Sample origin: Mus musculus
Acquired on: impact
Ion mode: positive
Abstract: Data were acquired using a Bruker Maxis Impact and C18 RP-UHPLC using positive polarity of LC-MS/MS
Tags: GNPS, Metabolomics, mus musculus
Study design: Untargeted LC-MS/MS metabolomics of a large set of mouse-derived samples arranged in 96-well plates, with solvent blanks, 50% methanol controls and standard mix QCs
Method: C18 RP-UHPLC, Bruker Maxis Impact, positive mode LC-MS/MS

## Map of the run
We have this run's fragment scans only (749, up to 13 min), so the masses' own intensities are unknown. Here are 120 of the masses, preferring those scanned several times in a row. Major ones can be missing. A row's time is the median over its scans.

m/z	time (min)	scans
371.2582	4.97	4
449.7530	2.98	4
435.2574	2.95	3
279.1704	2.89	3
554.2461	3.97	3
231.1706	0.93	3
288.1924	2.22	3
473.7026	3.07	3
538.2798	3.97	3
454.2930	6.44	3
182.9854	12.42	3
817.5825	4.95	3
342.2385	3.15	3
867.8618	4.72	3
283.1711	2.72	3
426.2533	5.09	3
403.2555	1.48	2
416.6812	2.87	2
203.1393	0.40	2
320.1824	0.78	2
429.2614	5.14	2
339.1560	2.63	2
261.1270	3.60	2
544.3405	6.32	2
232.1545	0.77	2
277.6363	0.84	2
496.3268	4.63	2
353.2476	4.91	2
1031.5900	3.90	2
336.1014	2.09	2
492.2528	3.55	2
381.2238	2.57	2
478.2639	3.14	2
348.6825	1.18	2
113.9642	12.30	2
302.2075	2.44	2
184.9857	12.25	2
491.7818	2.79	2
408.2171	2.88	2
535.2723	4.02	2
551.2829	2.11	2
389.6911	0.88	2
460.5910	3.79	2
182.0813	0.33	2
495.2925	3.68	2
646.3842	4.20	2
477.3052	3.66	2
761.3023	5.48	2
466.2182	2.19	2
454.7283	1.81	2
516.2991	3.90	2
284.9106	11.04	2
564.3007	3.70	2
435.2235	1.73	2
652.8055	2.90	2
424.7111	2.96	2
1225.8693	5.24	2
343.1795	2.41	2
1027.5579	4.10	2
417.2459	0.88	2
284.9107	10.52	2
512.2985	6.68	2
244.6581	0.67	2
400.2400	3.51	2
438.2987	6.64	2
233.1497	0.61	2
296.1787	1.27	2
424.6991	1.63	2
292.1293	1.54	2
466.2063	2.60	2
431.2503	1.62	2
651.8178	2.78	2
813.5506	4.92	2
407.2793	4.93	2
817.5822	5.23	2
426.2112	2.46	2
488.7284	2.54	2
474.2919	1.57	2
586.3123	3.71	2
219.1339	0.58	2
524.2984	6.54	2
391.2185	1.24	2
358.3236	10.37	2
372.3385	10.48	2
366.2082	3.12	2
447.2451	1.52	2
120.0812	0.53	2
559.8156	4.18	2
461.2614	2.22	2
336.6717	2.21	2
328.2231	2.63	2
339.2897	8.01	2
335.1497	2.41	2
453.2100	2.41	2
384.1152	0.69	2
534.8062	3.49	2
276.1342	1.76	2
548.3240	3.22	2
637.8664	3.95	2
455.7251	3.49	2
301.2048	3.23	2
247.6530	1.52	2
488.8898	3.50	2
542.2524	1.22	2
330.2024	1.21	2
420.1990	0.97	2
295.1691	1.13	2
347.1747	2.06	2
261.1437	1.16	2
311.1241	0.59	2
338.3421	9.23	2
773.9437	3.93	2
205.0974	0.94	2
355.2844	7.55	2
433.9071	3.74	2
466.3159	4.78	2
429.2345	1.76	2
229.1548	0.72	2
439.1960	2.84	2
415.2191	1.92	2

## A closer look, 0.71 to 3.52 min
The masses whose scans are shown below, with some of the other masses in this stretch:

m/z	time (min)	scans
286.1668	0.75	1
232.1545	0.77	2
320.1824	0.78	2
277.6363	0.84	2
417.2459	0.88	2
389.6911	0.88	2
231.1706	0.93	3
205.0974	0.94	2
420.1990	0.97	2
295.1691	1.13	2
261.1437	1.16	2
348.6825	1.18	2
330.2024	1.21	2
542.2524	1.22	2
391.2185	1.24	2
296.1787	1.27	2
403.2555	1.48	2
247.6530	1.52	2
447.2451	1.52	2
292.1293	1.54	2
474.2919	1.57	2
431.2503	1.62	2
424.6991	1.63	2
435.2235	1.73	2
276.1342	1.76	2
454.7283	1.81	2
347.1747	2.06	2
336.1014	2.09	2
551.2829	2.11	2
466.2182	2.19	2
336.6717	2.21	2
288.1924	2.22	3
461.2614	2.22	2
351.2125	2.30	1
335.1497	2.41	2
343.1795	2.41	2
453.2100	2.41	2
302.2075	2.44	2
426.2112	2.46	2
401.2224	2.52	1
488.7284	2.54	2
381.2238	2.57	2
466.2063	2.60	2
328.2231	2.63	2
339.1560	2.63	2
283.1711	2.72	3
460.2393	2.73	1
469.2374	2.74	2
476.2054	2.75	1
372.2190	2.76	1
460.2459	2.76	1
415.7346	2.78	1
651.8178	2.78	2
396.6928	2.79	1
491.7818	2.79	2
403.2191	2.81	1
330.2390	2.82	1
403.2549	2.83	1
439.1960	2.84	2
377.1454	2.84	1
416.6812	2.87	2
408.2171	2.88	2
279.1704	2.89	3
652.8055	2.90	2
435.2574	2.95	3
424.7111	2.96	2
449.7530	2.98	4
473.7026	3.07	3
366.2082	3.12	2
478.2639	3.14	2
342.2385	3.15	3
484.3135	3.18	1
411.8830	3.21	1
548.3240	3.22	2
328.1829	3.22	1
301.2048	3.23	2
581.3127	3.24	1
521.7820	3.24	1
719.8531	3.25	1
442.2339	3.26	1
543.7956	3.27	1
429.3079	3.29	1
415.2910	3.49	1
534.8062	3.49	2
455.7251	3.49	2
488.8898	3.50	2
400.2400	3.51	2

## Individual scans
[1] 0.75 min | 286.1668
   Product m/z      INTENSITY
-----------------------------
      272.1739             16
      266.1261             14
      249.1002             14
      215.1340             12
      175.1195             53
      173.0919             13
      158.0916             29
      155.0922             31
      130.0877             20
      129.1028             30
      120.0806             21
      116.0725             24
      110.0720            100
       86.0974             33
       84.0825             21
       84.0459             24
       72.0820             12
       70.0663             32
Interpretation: Ion formula probably C15H20N5O+. This ion alone may not settle the call. Some main peaks are unassigned, so the spectrum may be mixed.

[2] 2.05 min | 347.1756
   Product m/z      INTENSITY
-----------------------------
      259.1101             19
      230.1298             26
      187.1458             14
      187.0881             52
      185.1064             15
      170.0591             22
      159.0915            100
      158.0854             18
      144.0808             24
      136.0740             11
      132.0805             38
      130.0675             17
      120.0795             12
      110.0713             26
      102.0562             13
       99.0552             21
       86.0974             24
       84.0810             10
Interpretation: By mass alone: 159.0915 C10H11N2+, 144.0808 C10H10N+, 132.0805 C9H10N+, 110.0713 C5H8N3+, 99.0552 C4H7N2O+, 84.0810 C5H10N+. Formula: undetermined. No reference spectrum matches.

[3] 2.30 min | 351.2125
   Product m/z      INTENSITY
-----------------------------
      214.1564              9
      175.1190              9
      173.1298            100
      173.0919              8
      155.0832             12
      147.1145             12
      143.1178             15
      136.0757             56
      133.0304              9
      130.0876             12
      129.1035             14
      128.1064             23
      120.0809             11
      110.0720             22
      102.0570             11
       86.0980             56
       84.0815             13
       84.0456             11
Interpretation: By mass alone: 173.0919 C7H13N2O3+, 143.1178 C7H15N2O+, 84.0815 C5H10N+. Formula: undetermined. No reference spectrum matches.

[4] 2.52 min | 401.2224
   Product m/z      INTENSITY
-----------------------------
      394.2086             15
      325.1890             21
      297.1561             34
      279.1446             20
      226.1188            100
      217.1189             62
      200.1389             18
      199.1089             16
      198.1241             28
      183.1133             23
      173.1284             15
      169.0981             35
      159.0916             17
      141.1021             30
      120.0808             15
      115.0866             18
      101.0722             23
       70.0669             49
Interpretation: By mass alone: 173.1284 C8H17N2O2+, 159.0916 C10H11N2+, 141.1021 C7H13N2O+, 115.0866 C5H11N2O+. Formula: undetermined. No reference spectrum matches.

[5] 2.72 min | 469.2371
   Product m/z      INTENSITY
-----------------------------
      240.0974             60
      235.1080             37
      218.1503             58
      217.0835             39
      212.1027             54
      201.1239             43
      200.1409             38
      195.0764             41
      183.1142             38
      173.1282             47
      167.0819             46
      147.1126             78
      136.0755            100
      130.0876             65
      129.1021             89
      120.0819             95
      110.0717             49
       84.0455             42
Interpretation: By mass alone: 167.0819 C8H11N2O2+. Formula: undetermined. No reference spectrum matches.

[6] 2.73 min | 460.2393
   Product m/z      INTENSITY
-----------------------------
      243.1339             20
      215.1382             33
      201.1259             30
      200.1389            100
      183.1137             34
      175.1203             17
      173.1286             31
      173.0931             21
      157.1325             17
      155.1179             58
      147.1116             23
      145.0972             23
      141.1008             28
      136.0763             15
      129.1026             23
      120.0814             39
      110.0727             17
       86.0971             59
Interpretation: By mass alone: 173.1286 C8H17N2O2+, 155.1179 C8H15N2O+, 145.0972 C6H13N2O2+, 86.0971 C5H12N+. Formula: undetermined. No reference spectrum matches.

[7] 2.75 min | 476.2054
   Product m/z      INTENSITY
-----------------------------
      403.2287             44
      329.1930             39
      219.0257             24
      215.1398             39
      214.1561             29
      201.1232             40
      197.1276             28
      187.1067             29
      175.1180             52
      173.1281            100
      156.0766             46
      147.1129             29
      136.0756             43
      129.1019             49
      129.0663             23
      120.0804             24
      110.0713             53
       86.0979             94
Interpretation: By mass alone: 156.0766 C6H10N3O2+, 129.0663 C5H9N2O2+, 110.0713 C5H8N3+. Formula: undetermined. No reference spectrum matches.

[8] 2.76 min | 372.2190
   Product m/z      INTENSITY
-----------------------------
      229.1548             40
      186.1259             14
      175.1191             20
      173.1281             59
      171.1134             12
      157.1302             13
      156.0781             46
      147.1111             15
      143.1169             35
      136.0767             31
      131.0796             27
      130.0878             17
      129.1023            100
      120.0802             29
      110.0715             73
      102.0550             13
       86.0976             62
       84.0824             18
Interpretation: By mass alone: 171.1134 C8H15N2O2+, 110.0715 C5H8N3+, 102.0550 C4H8NO2+. Formula: undetermined. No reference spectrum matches.

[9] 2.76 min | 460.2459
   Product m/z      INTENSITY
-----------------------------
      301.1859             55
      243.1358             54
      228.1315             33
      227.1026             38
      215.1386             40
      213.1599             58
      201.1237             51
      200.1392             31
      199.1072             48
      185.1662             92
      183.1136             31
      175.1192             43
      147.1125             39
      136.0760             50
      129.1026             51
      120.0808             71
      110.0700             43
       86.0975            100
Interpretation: Formula: undetermined. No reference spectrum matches.

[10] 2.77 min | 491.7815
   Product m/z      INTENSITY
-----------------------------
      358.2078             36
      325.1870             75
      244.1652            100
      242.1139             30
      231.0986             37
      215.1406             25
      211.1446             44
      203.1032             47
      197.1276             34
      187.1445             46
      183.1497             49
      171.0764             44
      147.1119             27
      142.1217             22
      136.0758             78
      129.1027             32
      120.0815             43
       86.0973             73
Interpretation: By mass alone: 171.0764 C7H11N2O3+. Formula: undetermined. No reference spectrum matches.

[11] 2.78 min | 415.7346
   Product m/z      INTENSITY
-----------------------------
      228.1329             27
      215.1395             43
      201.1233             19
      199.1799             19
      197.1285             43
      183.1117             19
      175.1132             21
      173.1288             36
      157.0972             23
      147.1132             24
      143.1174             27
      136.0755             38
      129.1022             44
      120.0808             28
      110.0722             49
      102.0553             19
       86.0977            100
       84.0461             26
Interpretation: By mass alone: 173.1288 C8H17N2O2+, 157.0972 C7H13N2O2+, 102.0553 C4H8NO2+. Formula: undetermined. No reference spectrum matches.

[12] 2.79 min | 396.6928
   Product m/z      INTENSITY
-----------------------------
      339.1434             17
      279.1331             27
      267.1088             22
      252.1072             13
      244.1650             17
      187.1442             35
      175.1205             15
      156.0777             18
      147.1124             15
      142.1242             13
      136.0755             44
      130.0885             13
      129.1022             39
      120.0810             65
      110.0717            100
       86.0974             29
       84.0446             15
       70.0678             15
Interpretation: By mass alone: 110.0717 C5H8N3+, 84.0446 C4H6NO+. Formula: undetermined. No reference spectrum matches.

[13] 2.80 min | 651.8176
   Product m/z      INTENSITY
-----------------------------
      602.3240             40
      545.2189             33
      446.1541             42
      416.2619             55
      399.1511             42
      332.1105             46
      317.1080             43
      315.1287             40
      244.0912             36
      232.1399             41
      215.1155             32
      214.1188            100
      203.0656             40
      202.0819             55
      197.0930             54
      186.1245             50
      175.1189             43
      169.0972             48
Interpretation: By mass alone: 169.0972 C8H13N2O2+. Formula: undetermined. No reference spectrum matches.

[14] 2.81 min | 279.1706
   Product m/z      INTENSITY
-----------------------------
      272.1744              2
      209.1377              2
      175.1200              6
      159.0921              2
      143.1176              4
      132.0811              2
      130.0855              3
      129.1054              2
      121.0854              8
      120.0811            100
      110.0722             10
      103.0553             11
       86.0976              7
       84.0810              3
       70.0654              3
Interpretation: Tentatively 2-[[(2S)-2-amino-3-phenylpropanoyl]amino]hexanoic acid, CCCCC(NC(=O)C(N)Cc1ccccc1)C(=O)O or a related isomer (C15H22N2O3, [M+H]+). Likely class: Carboxylic acids and derivatives.
Assigned peaks:
103.0553 = C8H7+

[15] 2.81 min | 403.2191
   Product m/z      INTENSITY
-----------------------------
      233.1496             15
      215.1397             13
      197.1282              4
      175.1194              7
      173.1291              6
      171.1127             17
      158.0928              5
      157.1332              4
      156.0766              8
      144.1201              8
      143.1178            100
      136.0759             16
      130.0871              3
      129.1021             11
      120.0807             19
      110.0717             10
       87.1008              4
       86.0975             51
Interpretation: By mass alone: 173.1291 C8H17N2O2+, 156.0766 C6H10N3O2+, 143.1178 C7H15N2O+. Formula: undetermined. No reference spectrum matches.

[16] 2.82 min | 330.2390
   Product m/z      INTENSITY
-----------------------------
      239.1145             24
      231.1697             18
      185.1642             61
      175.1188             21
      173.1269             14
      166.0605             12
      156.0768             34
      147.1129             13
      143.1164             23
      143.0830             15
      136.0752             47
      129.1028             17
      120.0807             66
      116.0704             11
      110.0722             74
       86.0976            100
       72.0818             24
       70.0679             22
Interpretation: Likely formula C16H31N3O4 ([M+H]+, ion C16H32N3O4+).
Assigned peaks:
72.0818 = C4H10N+
110.0722 = C5H8N3+
116.0704 = C5H10NO2+
156.0768 = C6H10N3O2+
166.0605 = C7H8N3O2+
185.1642 = C10H21N2O+
231.1697 = C11H23N2O3+ (loss of C5H9NO)

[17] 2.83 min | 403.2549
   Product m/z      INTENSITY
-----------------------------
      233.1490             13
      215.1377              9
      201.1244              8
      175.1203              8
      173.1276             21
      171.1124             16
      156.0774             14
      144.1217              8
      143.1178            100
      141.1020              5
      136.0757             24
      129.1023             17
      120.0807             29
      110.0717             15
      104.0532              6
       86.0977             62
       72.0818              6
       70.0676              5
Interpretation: Likely formula C18H34N4O6 ([M+H]+, ion C18H35N4O6+).
Assigned peaks:
72.0818 = C4H10N+
110.0717 = C5H8N3+
141.1020 = C7H13N2O+
143.1178 = C7H15N2O+
156.0774 = C6H10N3O2+
171.1124 = C8H15N2O2+
201.1244 = C9H17N2O3+
233.1490 = C10H21N2O4+

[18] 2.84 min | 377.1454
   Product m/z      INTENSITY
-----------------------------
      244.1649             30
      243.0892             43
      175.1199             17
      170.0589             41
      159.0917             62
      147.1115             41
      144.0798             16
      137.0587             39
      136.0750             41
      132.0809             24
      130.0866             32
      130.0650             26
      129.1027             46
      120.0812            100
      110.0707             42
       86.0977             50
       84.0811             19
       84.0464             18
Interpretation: Tentatively Riboflavin, Cc1cc2nc3c(=O)[nH]c(=O)nc-3n(CC(O)C(O)C(O)CO)c2cc1C (C17H20N4O6, [M+H]+). Likely class: Pteridines and derivatives. A better scan would help confirm this.
Assigned peaks:
84.0811 = C5H10N+
110.0707 = C5H8N3+
130.0650 = C9H8N+
130.0866 = C6H12NO2+
132.0809 = C9H10N+
137.0587 = C6H7N3O+•
159.0917 = C10H11N2+
170.0589 = C9H6N4+•
175.1199 = C6H15N4O2+
243.0892 = C14H13NO3+•
Chance of each structure for C17H20N4O6 [M+H]+:
Riboflavin, Cc1cc2nc3c(=O)[nH]c(=O)nc-3n(CC(O)C(O)C(O)CO)c2cc1C (0.62)
Cc1cc2nc(-c3nnco3)c(=O)n(CC(O)C(O)C(O)CO)c2cc1C (0.09)
Cc1cccc2c1nc1c(=O)n(C)c(=O)nc-1n2CC(O)C(O)C(O)CO (0.05)
Cc1cc2nc3[nH]c(=O)n(CC(O)C(O)C(O)CO)c(=O)c3nc2cc1C (0.05)
none of these (0.19)

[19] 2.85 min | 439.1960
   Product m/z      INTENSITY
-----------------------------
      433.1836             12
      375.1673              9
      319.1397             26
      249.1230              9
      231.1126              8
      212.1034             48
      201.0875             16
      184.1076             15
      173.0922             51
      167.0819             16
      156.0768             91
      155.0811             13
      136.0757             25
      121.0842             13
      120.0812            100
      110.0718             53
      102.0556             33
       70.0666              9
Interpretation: By mass alone: 173.0922 C7H13N2O3+, 167.0819 C8H11N2O2+, 156.0768 C6H10N3O2+, 102.0556 C4H8NO2+. Formula: undetermined. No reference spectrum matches.

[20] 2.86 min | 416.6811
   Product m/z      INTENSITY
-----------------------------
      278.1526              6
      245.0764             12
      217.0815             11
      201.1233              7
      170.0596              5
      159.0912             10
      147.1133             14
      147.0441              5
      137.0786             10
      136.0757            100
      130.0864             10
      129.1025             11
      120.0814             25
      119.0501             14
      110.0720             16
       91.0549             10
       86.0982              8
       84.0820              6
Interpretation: By mass alone: 159.0912 C10H11N2+, 130.0864 C6H12NO2+, 91.0549 C7H7+. Formula: undetermined. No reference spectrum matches.

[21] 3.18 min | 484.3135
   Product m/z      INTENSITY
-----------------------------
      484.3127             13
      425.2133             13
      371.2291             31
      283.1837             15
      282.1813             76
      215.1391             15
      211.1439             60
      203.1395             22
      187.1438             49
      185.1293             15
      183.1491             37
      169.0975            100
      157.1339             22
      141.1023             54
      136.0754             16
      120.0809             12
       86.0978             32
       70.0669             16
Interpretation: Likely formula C23H41N5O6 ([M+H]+, ion C23H42N5O6+). Likely class: Polypeptides.
Assigned peaks:
141.1023 = C7H13N2O+
157.1339 = C8H17N2O+
169.0975 = C8H13N2O2+
183.1491 = C10H19N2O+
185.1293 = C9H17N2O2+
187.1438 = C9H19N2O2+
203.1395 = C9H19N2O3+
211.1439 = C11H19N2O2+
215.1391 = C10H19N2O3+
282.1813 = C14H24N3O3+
371.2291 = C17H31N4O5+
484.3127 = precursor

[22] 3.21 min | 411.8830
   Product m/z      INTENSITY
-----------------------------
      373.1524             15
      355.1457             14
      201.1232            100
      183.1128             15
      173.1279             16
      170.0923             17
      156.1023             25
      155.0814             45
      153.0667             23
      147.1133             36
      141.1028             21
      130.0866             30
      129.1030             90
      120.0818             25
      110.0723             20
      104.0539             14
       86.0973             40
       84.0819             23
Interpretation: By mass alone: 170.0923 C7H12N3O2+, 156.1023 C8H14NO2+, 155.0814 C7H11N2O2+, 141.1028 C7H13N2O+, 130.0866 C6H12NO2+. Formula: undetermined. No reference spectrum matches.

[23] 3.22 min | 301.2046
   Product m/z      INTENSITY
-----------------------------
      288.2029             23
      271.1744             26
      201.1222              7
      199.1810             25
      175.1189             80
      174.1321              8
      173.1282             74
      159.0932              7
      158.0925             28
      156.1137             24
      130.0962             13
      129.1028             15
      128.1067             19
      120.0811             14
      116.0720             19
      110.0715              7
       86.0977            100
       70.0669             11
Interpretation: By mass alone: 110.0715 C5H8N3+. Formula: undetermined. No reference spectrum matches.

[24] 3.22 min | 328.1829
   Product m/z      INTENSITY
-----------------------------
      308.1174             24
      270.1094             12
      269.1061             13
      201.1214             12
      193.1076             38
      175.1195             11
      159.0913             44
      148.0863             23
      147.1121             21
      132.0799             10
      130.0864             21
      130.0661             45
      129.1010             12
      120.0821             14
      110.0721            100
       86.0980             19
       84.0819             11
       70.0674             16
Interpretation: By mass alone: 159.0913 C10H11N2+, 130.0864 C6H12NO2+. Formula: undetermined. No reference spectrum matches.

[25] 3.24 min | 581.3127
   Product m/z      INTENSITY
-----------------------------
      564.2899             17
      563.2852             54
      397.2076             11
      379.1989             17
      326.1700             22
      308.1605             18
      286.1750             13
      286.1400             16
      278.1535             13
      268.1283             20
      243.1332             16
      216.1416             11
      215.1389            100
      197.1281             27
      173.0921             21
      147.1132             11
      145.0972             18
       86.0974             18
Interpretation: By mass alone: 173.0921 C7H13N2O3+, 145.0972 C6H13N2O2+. Formula: undetermined. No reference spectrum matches.

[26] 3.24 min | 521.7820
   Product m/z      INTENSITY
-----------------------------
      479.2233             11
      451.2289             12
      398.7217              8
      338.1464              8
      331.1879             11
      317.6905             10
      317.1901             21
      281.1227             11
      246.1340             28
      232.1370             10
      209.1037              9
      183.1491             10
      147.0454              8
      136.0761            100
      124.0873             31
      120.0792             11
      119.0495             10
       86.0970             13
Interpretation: By mass alone: 124.0873 C6H10N3+, 86.0970 C5H12N+. Formula: undetermined. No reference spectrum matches.

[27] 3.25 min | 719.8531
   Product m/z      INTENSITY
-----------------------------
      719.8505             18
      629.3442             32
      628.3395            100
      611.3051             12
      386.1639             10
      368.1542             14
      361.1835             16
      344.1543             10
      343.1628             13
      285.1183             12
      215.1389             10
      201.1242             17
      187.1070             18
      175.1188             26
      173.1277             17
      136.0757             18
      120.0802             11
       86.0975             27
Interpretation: Formula: undetermined. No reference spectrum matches.

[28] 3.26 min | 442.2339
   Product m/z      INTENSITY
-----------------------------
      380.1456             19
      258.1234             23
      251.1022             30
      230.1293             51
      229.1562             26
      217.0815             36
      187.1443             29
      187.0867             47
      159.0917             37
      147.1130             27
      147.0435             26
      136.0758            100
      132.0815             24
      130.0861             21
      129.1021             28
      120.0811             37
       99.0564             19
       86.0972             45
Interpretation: Likely formula C24H31N3O5 ([M+H]+, ion C24H32N3O5+).
Assigned peaks:
86.0972 = C5H12N+
130.0861 = C6H12NO2+
132.0815 = C9H10N+
147.0435 = C9H7O2+
159.0917 = C10H11N2+
187.0867 = C11H11N2O+
187.1443 = C9H19N2O2+
217.0815 = C8H13N2O5+
230.1293 = C13H16N3O+
251.1022 = C12H15N2O4+
258.1234 = C14H16N3O2+
Chance of each structure for C24H31N3O5 [M+H]+:
Phe-Leu-Tyr, CC(C)CC(NC(=O)C(N)Cc1ccccc1)C(=O)NC(Cc1ccc(O)cc1)C(=O)O (0.07)
Tyr-Leu-Phe, CC(C)CC(NC(=O)C(N)Cc1ccc(O)cc1)C(=O)NC(Cc1ccccc1)C(=O)O (0.07)
Tyr-Phe-Leu, CC(C)CC(NC(=O)C(Cc1ccccc1)NC(=O)C(N)Cc1ccc(O)cc1)C(=O)O (0.06)
Leu-Tyr-Phe, CC(C)CC(N)C(=O)NC(Cc1ccc(O)cc1)C(=O)NC(Cc1ccccc1)C(=O)O (0.05)
none of these (0.75)

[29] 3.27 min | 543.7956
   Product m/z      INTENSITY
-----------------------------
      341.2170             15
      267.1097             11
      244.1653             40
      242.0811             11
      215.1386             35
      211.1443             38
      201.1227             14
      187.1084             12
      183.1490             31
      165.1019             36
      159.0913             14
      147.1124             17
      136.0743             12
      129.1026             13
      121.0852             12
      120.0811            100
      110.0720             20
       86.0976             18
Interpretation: By mass alone: 159.0913 C10H11N2+. Formula: undetermined. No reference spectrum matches.

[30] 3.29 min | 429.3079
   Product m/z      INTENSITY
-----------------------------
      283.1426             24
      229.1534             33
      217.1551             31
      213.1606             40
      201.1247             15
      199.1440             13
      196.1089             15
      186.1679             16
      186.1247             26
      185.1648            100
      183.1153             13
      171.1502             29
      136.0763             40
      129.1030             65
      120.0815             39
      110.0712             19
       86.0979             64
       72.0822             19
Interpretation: Likely formula C21H40N4O5 ([M+H]+, ion C21H41N4O5+).
Assigned peaks:
110.0712 = C5H8N3+
171.1502 = C9H19N2O+
185.1648 = C10H21N2O+
186.1247 = C8H16N3O2+
196.1089 = C9H14N3O2+
199.1440 = C10H19N2O2+
213.1606 = C11H21N2O2+
217.1551 = C10H21N2O3+
283.1426 = C14H21NO5+•

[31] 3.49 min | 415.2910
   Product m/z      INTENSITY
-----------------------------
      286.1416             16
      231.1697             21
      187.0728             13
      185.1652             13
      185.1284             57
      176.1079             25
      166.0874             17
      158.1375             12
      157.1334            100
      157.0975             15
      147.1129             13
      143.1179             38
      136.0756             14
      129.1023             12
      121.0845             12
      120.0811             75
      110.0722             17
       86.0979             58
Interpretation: Likely formula C20H38N4O5 ([M+H]+, ion C20H39N4O5+). Likely class: Polypeptides.
Assigned peaks:
110.0722 = C5H8N3+
143.1179 = C7H15N2O+
157.0975 = C7H13N2O2+
157.1334 = C8H17N2O+
166.0874 = C9H12NO2+
176.1079 = C11H14NO+
185.1284 = C9H17N2O2+
185.1652 = C10H21N2O+
231.1697 = C11H23N2O3+

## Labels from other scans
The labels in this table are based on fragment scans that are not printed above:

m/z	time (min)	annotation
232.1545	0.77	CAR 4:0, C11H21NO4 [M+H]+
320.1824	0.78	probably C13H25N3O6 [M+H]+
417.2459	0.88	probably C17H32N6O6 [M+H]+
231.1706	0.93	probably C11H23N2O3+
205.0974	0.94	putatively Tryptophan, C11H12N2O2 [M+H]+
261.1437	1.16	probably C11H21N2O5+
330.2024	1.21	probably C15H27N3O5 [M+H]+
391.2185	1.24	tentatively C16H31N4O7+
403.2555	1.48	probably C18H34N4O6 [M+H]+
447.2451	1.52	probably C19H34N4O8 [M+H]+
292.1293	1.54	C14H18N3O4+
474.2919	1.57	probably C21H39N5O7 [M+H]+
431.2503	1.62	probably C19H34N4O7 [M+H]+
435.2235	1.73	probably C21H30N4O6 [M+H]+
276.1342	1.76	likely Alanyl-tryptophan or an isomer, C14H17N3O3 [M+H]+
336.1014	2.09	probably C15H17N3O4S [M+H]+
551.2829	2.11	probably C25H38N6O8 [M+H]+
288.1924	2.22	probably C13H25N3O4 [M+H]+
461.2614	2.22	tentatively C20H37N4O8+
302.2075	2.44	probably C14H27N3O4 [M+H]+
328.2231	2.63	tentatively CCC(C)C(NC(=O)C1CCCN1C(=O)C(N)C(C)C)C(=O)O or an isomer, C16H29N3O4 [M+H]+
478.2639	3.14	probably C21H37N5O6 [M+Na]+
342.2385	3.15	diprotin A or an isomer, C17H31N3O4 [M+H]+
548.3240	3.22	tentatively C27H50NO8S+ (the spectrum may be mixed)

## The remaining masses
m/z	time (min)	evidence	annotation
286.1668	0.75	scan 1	tentatively C15H20N5O+ (the spectrum may be mixed)
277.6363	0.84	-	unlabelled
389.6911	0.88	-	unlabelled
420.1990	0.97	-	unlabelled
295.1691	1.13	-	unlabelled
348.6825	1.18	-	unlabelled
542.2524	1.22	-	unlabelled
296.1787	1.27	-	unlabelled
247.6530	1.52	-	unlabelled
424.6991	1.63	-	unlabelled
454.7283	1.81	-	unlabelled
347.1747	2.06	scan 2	unlabelled
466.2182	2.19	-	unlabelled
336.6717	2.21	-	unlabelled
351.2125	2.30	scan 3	unlabelled
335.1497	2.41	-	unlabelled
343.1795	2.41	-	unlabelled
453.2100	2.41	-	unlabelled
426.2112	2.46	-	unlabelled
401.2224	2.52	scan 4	unlabelled
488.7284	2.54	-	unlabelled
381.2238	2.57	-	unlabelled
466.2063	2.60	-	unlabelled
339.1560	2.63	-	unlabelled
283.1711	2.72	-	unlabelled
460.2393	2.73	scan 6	unlabelled
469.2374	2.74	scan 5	unlabelled
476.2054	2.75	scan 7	unlabelled
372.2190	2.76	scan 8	unlabelled
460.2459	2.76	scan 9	unlabelled
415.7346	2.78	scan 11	unlabelled
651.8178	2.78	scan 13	unlabelled
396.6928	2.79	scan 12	unlabelled
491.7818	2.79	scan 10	unlabelled
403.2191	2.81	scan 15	unlabelled
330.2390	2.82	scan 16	probably C16H31N3O4 [M+H]+
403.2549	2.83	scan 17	probably C18H34N4O6 [M+H]+
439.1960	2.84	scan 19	unlabelled
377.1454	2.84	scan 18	tentatively Riboflavin, C17H20N4O6 [M+H]+
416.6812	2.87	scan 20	unlabelled
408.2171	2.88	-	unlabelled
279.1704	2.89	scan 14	tentatively 2-[[(2S)-2-amino-3-phenylpropanoyl]amino]hexanoic acid or an isomer, C15H22N2O3 [M+H]+
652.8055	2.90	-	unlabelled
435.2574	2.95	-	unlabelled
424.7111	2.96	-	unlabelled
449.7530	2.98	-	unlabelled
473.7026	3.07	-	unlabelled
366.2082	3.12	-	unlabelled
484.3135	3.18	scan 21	probably C23H41N5O6 [M+H]+
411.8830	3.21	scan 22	unlabelled
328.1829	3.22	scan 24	unlabelled
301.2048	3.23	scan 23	unlabelled
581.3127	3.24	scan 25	unlabelled
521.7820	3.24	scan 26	unlabelled
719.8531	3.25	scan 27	unlabelled
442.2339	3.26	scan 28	probably C24H31N3O5 [M+H]+
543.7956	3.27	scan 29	unlabelled
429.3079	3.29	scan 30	probably C21H40N4O5 [M+H]+
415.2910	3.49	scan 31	probably C20H38N4O5 [M+H]+
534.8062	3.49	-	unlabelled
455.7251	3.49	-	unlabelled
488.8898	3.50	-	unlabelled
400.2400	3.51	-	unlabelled